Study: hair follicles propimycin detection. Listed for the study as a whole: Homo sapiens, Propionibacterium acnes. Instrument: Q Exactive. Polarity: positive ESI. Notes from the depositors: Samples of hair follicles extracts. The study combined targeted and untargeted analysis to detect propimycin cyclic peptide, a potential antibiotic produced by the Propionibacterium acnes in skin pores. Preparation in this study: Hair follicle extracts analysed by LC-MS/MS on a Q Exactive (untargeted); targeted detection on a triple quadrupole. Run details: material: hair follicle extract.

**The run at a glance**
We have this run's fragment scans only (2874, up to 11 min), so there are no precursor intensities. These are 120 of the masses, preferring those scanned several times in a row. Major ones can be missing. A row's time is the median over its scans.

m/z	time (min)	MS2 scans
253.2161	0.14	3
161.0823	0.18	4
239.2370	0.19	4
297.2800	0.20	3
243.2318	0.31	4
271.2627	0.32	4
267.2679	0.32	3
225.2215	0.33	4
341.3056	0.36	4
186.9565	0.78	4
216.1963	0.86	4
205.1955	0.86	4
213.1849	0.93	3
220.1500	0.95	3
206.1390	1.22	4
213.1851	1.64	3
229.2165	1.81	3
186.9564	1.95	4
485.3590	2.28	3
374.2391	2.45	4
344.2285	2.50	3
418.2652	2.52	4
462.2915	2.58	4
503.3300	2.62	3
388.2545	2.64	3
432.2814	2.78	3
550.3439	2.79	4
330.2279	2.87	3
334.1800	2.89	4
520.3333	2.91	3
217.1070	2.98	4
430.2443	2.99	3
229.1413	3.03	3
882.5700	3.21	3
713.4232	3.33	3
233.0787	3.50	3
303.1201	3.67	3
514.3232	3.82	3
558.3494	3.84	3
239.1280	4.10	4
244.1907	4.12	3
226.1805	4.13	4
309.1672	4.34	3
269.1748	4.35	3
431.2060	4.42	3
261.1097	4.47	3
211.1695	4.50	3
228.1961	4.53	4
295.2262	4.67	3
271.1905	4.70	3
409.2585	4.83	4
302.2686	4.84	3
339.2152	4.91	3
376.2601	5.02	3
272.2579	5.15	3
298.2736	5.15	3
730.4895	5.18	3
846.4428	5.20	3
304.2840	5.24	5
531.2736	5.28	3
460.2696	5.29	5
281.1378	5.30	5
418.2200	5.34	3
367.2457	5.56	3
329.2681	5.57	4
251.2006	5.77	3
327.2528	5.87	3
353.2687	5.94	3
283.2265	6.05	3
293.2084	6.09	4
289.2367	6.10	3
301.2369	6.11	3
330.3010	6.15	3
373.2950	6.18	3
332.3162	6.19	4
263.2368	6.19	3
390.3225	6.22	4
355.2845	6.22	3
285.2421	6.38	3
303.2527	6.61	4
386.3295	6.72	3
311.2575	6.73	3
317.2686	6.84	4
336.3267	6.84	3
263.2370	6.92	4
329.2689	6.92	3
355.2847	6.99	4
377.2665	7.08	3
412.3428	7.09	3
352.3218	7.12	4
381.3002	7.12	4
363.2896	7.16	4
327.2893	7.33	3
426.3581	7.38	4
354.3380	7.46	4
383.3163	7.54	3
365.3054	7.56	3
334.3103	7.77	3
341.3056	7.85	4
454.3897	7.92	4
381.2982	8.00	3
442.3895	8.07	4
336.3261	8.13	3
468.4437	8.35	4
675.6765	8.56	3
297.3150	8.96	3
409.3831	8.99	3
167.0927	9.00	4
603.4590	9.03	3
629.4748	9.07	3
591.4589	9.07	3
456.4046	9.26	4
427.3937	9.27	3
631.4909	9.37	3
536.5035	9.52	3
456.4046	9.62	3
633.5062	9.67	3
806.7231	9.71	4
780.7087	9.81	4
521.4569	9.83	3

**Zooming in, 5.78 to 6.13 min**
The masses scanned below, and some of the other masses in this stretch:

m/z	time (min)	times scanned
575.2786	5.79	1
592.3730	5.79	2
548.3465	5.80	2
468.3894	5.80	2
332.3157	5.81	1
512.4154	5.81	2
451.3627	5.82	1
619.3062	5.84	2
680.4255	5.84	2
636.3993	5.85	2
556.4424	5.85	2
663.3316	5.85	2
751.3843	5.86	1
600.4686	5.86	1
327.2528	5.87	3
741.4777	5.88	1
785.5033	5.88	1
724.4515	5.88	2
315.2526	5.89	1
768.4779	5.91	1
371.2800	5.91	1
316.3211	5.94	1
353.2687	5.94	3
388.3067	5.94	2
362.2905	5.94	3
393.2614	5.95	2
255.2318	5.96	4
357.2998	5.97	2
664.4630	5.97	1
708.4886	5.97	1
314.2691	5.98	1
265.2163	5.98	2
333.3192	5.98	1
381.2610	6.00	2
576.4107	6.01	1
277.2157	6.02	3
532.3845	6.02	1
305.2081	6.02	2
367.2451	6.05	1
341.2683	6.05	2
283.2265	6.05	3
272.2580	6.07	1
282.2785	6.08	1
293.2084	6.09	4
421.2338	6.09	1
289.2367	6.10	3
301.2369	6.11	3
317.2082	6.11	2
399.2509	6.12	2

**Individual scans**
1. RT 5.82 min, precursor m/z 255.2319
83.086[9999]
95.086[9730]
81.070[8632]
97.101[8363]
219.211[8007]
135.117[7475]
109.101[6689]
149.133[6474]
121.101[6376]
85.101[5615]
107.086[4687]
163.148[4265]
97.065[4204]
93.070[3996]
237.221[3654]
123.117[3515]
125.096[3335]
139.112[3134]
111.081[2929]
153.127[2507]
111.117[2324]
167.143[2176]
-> Ion formula C16H31O2+; adduct and structure open. Estimated probability 1.00.
Peak formulas, by exact mass:
  81.070: C6H9+
  83.086: C6H11+
  85.101: C6H13+
  93.070: C7H9+
  95.086: C7H11+
  97.065: C6H9O+
  97.101: C7H13+
  107.086: C8H11+
  109.101: C8H13+
  111.081: C7H11O+
  111.117: C8H15+
  125.096: C8H13O+
  139.112: C9H15O+
  153.127: C10H17O+
  167.143: C11H19O+ (loss of C5H12O)
  219.211: C16H27+ (loss of 2 H2O)
  237.221: C16H29O+ (loss of H2O)

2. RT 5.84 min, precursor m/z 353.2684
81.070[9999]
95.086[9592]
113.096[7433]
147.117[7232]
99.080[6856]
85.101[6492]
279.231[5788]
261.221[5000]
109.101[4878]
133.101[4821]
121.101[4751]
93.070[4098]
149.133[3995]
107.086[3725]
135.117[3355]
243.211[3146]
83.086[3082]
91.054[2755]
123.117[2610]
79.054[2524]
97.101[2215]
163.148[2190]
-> C21H36O4, [M+H]+: MG 18:3 or an isomer (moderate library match).
Peak formulas, by exact mass:
  79.054: C6H7+
  81.070: C6H9+
  83.086: C6H11+
  91.054: C7H7+
  93.070: C7H9+
  95.086: C7H11+
  97.101: C7H13+
  99.080: C6H11O+
  107.086: C8H11+
  109.101: C8H13+
  133.101: C10H13+
  147.117: C11H15+
  163.148: C12H19+
  243.211: C18H27+
  261.221: C18H29O+ (loss of C3H8O3)

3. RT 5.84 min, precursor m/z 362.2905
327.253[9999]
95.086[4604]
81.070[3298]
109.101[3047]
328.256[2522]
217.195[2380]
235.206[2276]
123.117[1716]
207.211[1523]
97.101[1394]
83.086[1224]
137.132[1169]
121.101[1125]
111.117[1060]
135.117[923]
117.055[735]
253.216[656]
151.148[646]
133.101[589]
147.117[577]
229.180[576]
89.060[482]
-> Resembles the [M+NH4]+ spectrum of MG 15:0;O (m/z 350.2901); the precursor differs by +C. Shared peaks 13, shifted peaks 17. Likely C19H36O5, observed as [M+NH4]+. The link is tentative.
Peak formulas, by exact mass:
  81.070: C6H9+
  83.086: C6H11+
  95.086: C7H11+
  97.101: C7H13+
  109.101: C8H13+
  111.117: C8H15+
  117.055: C5H9O3+
  133.101: C10H13+
  147.117: C11H15+
  217.195: C16H25+
  235.206: C16H27O+
  253.216: C16H29O2+
  327.253: C19H35O4+ (loss of H2O + NH3)

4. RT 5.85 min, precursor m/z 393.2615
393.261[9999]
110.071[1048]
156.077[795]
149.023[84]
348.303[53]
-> Likely the lipid MG 18:2;O (C21H38O5, [M+Na]+). This ion alone may not settle the call. Estimated probability 0.72.

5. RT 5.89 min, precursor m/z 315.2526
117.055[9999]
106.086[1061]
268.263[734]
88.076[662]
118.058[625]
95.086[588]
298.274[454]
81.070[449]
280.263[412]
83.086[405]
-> Best ion formula, uncertain: C18H35O4+. Estimated probability 0.80.
Peak formulas, by exact mass:
  81.070: C6H9+
  83.086: C6H11+
  95.086: C7H11+
  117.055: C5H9O3+

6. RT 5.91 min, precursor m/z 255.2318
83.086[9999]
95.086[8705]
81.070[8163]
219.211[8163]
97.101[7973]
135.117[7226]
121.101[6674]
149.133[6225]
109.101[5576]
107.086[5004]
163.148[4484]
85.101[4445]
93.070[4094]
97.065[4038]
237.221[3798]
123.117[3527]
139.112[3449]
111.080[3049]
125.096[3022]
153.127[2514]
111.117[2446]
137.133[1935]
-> Ion formula C16H31O2+; adduct and structure open. Estimated probability 1.00.
Peak formulas, by exact mass:
  81.070: C6H9+
  83.086: C6H11+
  85.101: C6H13+
  93.070: C7H9+
  95.086: C7H11+
  97.065: C6H9O+
  97.101: C7H13+
  107.086: C8H11+
  109.101: C8H13+
  111.080: C7H11O+
  111.117: C8H15+
  125.096: C8H13O+
  137.133: C10H17+
  139.112: C9H15O+
  153.127: C10H17O+
  219.211: C16H27+ (loss of 2 H2O)
  237.221: C16H29O+ (loss of H2O)

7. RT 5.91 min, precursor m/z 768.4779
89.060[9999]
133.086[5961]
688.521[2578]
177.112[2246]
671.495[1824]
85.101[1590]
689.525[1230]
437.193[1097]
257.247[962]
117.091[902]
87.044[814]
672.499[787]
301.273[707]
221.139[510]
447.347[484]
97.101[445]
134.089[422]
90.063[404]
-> Likely formula C34H70O15S ([M+NH4]+, ion C34H74NO15S+). Estimated probability 0.79.
Peak formulas, by exact mass:
  85.101: C6H13+
  87.044: C4H7O2+
  89.060: C4H9O2+
  97.101: C7H13+
  117.091: C6H13O2+
  133.086: C6H13O3+
  177.112: C8H17O4+
  221.139: C10H21O5+
  257.247: C16H33O2+
  301.273: C18H37O3+
  671.495: C34H71O12+ (loss of H3NO3S)
Structure candidates for C34H70O15S [M+NH4]+, most likely first:
  CCCCCCCCCCCCOCCOCCOCCOCCOCCOCCOCCOCCOCCOCCOCCOS(=O)(=O)O 0.47
  none of these 0.53

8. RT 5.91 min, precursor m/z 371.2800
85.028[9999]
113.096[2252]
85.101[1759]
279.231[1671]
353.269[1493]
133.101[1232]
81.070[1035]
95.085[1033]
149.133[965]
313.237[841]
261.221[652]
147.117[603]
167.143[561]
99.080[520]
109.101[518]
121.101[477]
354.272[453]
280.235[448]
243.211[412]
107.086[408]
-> Elutes with scan 4, and the two masses fit one molecule, C21H38O5, as [M+Na]+ there and [M+H]+ here. So this ion is probably C21H39O5+.
Peak formulas, by exact mass:
  81.070: C6H9+
  85.028: C4H5O2+
  85.101: C6H13+
  95.085: C7H11+
  99.080: C6H11O+
  107.086: C8H11+
  109.101: C8H13+
  113.096: C7H13O+
  133.101: C10H13+
  147.117: C11H15+
  167.143: C11H19O+
  243.211: C18H27+
  261.221: C18H29O+
  279.231: C18H31O2+ (loss of C3H8O3)
  313.237: C18H33O4+ (loss of C3H6O)
  353.269: C21H37O4+ (loss of H2O)

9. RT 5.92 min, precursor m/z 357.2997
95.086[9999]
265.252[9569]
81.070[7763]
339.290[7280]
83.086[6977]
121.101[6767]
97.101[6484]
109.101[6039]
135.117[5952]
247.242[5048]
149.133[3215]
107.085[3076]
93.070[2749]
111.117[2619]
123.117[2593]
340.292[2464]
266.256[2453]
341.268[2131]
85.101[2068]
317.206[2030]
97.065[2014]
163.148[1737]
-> C21H40O4, seen as [M+H]+: MG 18:1.
Peak formulas, by exact mass:
  81.070: C6H9+
  83.086: C6H11+
  85.101: C6H13+
  93.070: C7H9+
  95.086: C7H11+
  97.065: C6H9O+
  97.101: C7H13+
  107.085: C8H11+
  109.101: C8H13+
  111.117: C8H15+
  163.148: C12H19+
  247.242: C18H31+
  265.252: C18H33O+ (loss of C3H8O3)
  339.290: C21H39O3+ (loss of H2O)

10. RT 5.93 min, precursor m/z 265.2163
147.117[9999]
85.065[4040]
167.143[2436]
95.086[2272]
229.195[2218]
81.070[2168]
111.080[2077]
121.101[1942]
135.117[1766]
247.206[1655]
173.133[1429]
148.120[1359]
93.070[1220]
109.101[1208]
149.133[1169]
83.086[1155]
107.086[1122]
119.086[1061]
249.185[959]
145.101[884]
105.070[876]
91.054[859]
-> Ion formula C17H29O2+; adduct and structure open. Estimated probability 0.99.
Peak formulas, by exact mass:
  81.070: C6H9+
  83.086: C6H11+
  85.065: C5H9O+
  91.054: C7H7+
  93.070: C7H9+
  95.086: C7H11+
  105.070: C8H9+
  107.086: C8H11+
  109.101: C8H13+
  111.080: C7H11O+
  119.086: C9H11+
  145.101: C11H13+
  147.117: C11H15+
  167.143: C11H19O+ (loss of C6H10O)
  229.195: C17H25+ (loss of 2 H2O)
  247.206: C17H27O+ (loss of H2O)
  249.185: C16H25O2+ (loss of CH4)

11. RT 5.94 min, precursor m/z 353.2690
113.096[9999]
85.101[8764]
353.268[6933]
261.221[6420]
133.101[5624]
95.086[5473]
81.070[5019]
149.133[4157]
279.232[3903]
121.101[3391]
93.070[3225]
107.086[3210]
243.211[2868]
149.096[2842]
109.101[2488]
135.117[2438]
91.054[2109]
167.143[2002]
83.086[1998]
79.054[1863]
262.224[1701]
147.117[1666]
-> Ion formula C21H37O4+; adduct and structure open. Estimated probability 1.00.
Peak formulas, by exact mass:
  79.054: C6H7+
  81.070: C6H9+
  83.086: C6H11+
  85.101: C6H13+
  91.054: C7H7+
  93.070: C7H9+
  95.086: C7H11+
  107.086: C8H11+
  109.101: C8H13+
  113.096: C7H13O+
  133.101: C10H13+
  147.117: C11H15+
  149.096: C10H13O+
  167.143: C11H19O+
  243.211: C18H27+
  261.221: C18H29O+ (loss of C3H8O3)
  279.232: C18H31O2+ (loss of C3H6O2)
  353.268: C21H37O4+ precursor

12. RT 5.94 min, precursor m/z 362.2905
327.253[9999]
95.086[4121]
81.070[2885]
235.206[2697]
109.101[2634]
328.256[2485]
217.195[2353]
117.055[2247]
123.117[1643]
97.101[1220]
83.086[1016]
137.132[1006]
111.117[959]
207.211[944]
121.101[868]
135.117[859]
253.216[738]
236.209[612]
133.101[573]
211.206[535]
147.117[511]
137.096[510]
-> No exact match. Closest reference: MG 15:0;O ([M+NH4]+ 350.2901), shifted by +12.0000 (+C). 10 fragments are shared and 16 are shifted. Formula C19H36O5, [M+NH4]+. Treat the relationship as a lead only.
Peak formulas, by exact mass:
  81.070: C6H9+
  83.086: C6H11+
  95.086: C7H11+
  97.101: C7H13+
  109.101: C8H13+
  111.117: C8H15+
  117.055: C5H9O3+
  133.101: C10H13+
  137.096: C9H13O+
  147.117: C11H15+
  217.195: C16H25+
  235.206: C16H27O+
  253.216: C16H29O2+
  327.253: C19H35O4+ (loss of H2O + NH3)

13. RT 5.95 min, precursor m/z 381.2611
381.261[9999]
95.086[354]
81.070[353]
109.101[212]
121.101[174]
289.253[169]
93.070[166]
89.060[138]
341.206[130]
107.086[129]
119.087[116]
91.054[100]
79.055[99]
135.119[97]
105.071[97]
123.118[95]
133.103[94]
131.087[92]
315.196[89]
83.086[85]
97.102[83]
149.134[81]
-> Fragments with one fitting formula: 109.101 C8H13+, 107.086 C8H11+, 97.102 C7H13+, 95.086 C7H11+, 93.070 C7H9+, 91.054 C7H7+, 89.060 C4H9O2+, 83.086 C6H11+, 81.070 C6H9+, 79.055 C6H7+.

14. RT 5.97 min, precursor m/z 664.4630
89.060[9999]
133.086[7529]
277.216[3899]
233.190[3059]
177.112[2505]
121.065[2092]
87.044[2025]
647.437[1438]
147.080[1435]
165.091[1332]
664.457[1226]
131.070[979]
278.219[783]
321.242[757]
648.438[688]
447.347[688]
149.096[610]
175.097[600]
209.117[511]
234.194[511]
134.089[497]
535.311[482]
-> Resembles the [M+NH4]+ spectrum of Nonoxynol-9 (CCCCCCCCCc1ccc(OCCOCCOCCOCCOCCOCCOCCOCCOCCO)cc1, m/z 634.4525); the precursor differs by +CH2O. (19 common, 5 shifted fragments) So [M+NH4]+ of C34H62O11. The link is tentative.
Peak formulas, by exact mass:
  87.044: C4H7O2+
  89.060: C4H9O2+
  121.065: C8H9O+
  131.070: C6H11O3+
  133.086: C6H13O3+
  147.080: C10H11O+
  149.096: C10H13O+
  165.091: C10H13O2+
  175.097: C8H15O4+
  177.112: C8H17O4+
  209.117: C12H17O3+
  277.216: C18H29O2+
  321.242: C20H33O3+
  647.437: C34H63O11+ (loss of NH3)
  664.457: C34H66NO11+ precursor

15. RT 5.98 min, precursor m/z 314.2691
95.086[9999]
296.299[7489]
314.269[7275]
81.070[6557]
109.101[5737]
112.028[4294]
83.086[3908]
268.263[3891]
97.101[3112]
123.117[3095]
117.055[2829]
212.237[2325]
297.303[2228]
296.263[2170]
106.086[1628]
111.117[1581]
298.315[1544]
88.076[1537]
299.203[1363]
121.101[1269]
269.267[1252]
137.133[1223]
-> Tentatively N-palmitoylglycine, CCCCCCCCCCCCCCCC(=O)NCC(=O)O or a related isomer (C18H35NO3, [M+H]+). Estimated probability 0.56. Class: Carboxylic acids and derivatives.
Peak formulas, by exact mass:
  81.070: C6H9+
  83.086: C6H11+
  88.076: C4H10NO+
  95.086: C7H11+
  97.101: C7H13+
  106.086: C4H12NO2+
  109.101: C8H13+
  111.117: C8H15+
  117.055: C5H9O3+
  137.133: C10H17+
  212.237: C14H30N+
  268.263: C17H34NO+ (loss of CH2O2)
  314.269: C18H36NO3+ precursor

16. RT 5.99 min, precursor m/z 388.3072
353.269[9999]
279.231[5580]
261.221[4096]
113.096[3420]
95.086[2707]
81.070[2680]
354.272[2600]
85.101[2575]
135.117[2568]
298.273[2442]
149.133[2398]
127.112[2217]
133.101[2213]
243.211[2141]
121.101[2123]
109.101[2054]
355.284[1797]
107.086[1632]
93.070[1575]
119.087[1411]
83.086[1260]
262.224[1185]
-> Elutes with scan 4, and the two masses fit one molecule, C21H38O5, as [M+Na]+ there and [M+NH4]+ here. The ion is then C21H42NO5+.
Peak formulas, by exact mass:
  81.070: C6H9+
  83.086: C6H11+
  85.101: C6H13+
  93.070: C7H9+
  95.086: C7H11+
  107.086: C8H11+
  109.101: C8H13+
  113.096: C7H13O+
  127.112: C8H15O+
  133.101: C10H13+
  243.211: C18H27+
  261.221: C18H29O+
  279.231: C18H31O2+
  298.273: C18H36NO2+ (loss of C3H6O3)
  353.269: C21H37O4+ (loss of H2O + NH3)

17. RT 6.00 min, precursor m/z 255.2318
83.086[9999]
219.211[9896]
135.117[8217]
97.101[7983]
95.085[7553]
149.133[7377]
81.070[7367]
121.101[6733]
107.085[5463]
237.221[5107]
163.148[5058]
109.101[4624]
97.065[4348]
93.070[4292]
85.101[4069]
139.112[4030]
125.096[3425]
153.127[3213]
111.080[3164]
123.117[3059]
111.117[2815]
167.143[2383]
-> Ion formula C16H31O2+; adduct and structure open. Estimated probability 1.00.
Peak formulas, by exact mass:
  81.070: C6H9+
  83.086: C6H11+
  85.101: C6H13+
  93.070: C7H9+
  95.085: C7H11+
  97.065: C6H9O+
  97.101: C7H13+
  107.085: C8H11+
  109.101: C8H13+
  111.080: C7H11O+
  111.117: C8H15+
  125.096: C8H13O+
  139.112: C9H15O+
  153.127: C10H17O+
  167.143: C11H19O+ (loss of C5H12O)
  219.211: C16H27+ (loss of 2 H2O)
  237.221: C16H29O+ (loss of H2O)

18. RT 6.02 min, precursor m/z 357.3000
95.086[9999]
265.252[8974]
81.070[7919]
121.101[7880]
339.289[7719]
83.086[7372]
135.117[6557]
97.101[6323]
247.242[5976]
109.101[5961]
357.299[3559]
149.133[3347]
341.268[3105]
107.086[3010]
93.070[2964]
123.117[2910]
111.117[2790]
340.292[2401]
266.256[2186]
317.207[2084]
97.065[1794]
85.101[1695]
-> Lipid MG 18:1 (C21H40O4, [M+H]+), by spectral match.
Peak formulas, by exact mass:
  81.070: C6H9+
  83.086: C6H11+
  85.101: C6H13+
  93.070: C7H9+
  95.086: C7H11+
  97.065: C6H9O+
  97.101: C7H13+
  107.086: C8H11+
  109.101: C8H13+
  111.117: C8H15+
  247.242: C18H31+
  265.252: C18H33O+ (loss of C3H8O3)
  339.289: C21H39O3+ (loss of H2O)
  357.299: C21H41O4+ precursor

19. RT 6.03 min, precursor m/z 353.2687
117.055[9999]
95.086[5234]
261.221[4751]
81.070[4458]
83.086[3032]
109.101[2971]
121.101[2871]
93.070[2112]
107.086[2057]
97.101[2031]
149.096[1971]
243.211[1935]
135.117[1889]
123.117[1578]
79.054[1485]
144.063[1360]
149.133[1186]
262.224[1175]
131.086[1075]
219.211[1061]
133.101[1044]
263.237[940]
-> Ion formula C21H37O4+; adduct and structure open. Estimated probability 1.00.
Peak formulas, by exact mass:
  79.054: C6H7+
  81.070: C6H9+
  83.086: C6H11+
  93.070: C7H9+
  95.086: C7H11+
  97.101: C7H13+
  107.086: C8H11+
  109.101: C8H13+
  117.055: C5H9O3+
  131.086: C10H11+
  133.101: C10H13+
  149.096: C10H13O+
  219.211: C16H27+
  243.211: C18H27+
  261.221: C18H29O+ (loss of C3H8O3)
  263.237: C18H31O+ (loss of C3H6O3)

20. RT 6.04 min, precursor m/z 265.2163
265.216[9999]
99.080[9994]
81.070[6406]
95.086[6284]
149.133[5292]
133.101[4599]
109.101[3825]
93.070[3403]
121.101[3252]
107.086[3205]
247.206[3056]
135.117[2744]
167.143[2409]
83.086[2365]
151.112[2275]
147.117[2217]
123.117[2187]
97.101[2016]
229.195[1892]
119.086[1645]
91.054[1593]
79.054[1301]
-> Ion formula C17H29O2+; adduct and structure open. Estimated probability 1.00.
Peak formulas, by exact mass:
  79.054: C6H7+
  81.070: C6H9+
  83.086: C6H11+
  91.054: C7H7+
  93.070: C7H9+
  95.086: C7H11+
  97.101: C7H13+
  99.080: C6H11O+
  107.086: C8H11+
  109.101: C8H13+
  119.086: C9H11+
  133.101: C10H13+
  147.117: C11H15+
  151.112: C10H15O+
  167.143: C11H19O+ (loss of C6H10O)
  229.195: C17H25+ (loss of 2 H2O)
  247.206: C17H27O+ (loss of H2O)
  265.216: C17H29O2+ precursor

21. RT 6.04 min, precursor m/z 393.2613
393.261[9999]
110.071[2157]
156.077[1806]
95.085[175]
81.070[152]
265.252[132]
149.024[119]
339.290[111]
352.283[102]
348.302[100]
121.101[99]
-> Ion formula C21H38NaO5+; adduct and structure open. This ion alone may not settle the call.

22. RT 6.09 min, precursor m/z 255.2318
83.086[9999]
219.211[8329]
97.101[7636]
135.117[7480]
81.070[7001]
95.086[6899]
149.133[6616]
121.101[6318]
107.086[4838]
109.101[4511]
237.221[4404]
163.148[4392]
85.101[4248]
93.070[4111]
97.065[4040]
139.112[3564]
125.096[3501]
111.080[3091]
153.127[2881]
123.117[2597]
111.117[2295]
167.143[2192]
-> Ion formula C16H31O2+; adduct and structure open. Estimated probability 1.00.
Peak formulas, by exact mass:
  81.070: C6H9+
  83.086: C6H11+
  85.101: C6H13+
  93.070: C7H9+
  95.086: C7H11+
  97.065: C6H9O+
  97.101: C7H13+
  107.086: C8H11+
  109.101: C8H13+
  111.080: C7H11O+
  111.117: C8H15+
  125.096: C8H13O+
  139.112: C9H15O+
  153.127: C10H17O+
  167.143: C11H19O+ (loss of C5H12O)
  219.211: C16H27+ (loss of 2 H2O)
  237.221: C16H29O+ (loss of H2O)

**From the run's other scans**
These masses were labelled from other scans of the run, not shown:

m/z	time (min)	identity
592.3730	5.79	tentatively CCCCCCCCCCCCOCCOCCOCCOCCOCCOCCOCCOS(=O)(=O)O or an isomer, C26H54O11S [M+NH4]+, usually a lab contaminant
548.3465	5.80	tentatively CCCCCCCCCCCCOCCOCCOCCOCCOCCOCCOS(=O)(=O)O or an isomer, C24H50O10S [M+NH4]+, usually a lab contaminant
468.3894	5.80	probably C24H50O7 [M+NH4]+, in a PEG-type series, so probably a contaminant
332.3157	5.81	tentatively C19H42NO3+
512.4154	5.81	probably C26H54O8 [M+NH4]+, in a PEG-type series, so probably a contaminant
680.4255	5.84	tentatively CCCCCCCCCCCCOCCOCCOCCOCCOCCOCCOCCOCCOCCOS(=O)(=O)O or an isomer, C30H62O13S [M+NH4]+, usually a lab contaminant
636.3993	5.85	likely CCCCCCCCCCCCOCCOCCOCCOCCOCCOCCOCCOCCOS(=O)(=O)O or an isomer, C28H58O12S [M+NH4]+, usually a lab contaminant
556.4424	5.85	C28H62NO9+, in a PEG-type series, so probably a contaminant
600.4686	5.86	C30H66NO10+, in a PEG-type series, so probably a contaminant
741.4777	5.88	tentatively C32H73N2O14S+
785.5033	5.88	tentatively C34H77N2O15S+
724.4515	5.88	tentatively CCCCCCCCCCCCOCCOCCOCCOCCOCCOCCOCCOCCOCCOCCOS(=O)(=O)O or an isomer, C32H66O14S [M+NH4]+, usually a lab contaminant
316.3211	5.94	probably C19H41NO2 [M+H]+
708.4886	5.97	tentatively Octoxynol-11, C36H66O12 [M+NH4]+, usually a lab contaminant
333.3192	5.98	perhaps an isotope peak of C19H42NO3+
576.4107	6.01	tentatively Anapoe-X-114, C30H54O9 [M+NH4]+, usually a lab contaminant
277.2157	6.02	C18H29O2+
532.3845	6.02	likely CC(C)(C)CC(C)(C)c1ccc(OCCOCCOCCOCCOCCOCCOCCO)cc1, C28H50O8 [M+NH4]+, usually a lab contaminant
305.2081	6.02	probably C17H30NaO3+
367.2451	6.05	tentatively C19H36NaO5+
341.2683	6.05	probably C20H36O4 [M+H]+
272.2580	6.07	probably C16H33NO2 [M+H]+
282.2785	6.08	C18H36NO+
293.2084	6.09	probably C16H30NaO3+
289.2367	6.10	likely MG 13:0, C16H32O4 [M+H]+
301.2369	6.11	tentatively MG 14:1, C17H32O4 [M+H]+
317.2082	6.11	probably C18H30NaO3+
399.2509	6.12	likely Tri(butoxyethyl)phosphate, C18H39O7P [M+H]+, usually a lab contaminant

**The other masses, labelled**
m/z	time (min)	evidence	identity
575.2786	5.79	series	likely an ethoxylated polymer, one of a series with steps of C2H4O
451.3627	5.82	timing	probably [M+H]+ of the molecule that gives 468.3894 (C24H50O7), in a PEG-type series, so probably a contaminant
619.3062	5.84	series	likely an ethoxylated polymer, one of a series with steps of C2H4O
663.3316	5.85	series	likely an ethoxylated polymer, one of a series with steps of C2H4O
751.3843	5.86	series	likely an ethoxylated polymer, one of a series with steps of C2H4O
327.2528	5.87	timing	probably [M+H-H2O]+ of the molecule that gives 362.2905 (C19H36O5)
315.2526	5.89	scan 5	tentatively C18H35O4+
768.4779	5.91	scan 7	probably C34H70O15S [M+NH4]+, in a PEG-type series, so probably a contaminant
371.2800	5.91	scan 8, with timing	probably [M+H]+ of the molecule that gives 393.2614 (likely MG 18:2;O)
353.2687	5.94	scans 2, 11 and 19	tentatively MG 18:3 or an isomer, C21H36O4 [M+H]+
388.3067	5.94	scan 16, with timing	probably [M+NH4]+ of the molecule that gives 393.2614 (likely MG 18:2;O)
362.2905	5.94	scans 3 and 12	probably C19H36O5 [M+NH4]+
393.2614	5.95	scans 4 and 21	likely MG 18:2;O, C21H38O5 [M+Na]+
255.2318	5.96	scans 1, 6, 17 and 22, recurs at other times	C16H31O2+ (perhaps background, or a peak's tail)
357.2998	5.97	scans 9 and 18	putatively MG 18:1, C21H40O4 [M+H]+
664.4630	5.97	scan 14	probably C34H62O11 [M+NH4]+, in a PEG-type series, so probably a contaminant
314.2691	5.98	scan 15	tentatively N-palmitoylglycine or an isomer, C18H35NO3 [M+H]+
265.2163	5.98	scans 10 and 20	C17H29O2+
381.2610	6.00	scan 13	unknown
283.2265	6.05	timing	probably [M+H-H2O]+ of the molecule that gives 301.2369 (tentatively MG 14:1)
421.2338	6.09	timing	probably [M+Na]+ of the molecule that gives 399.2509 (likely Tri(butoxyethyl)phosphate), usually a lab contaminant

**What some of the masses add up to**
- At 5.80 min, 2 masses probably come from one molecule, C24H50O7, in a PEG-type series, so probably a contaminant: 468.3894 [M+NH4]+ and 451.3627 [M+H]+.
- At 5.94 min, 2 masses probably come from one molecule, C19H36O5: 362.2905 [M+NH4]+ and 327.2528 [M+H-H2O]+.
- At 5.95 min, 3 masses probably come from one molecule, likely MG 18:2;O (C21H38O5): 393.2614 [M+Na]+, 371.2800 [M+H]+ and 388.3067 [M+NH4]+.
- At 6.11 min, 2 masses probably come from one molecule, tentatively MG 14:1 (C17H32O4): 301.2369 [M+H]+ and 283.2265 [M+H-H2O]+.
- At 6.12 min, 2 masses probably come from one molecule, likely Tri(butoxyethyl)phosphate (C18H39O7P), usually a lab contaminant: 399.2509 [M+H]+ and 421.2338 [M+Na]+.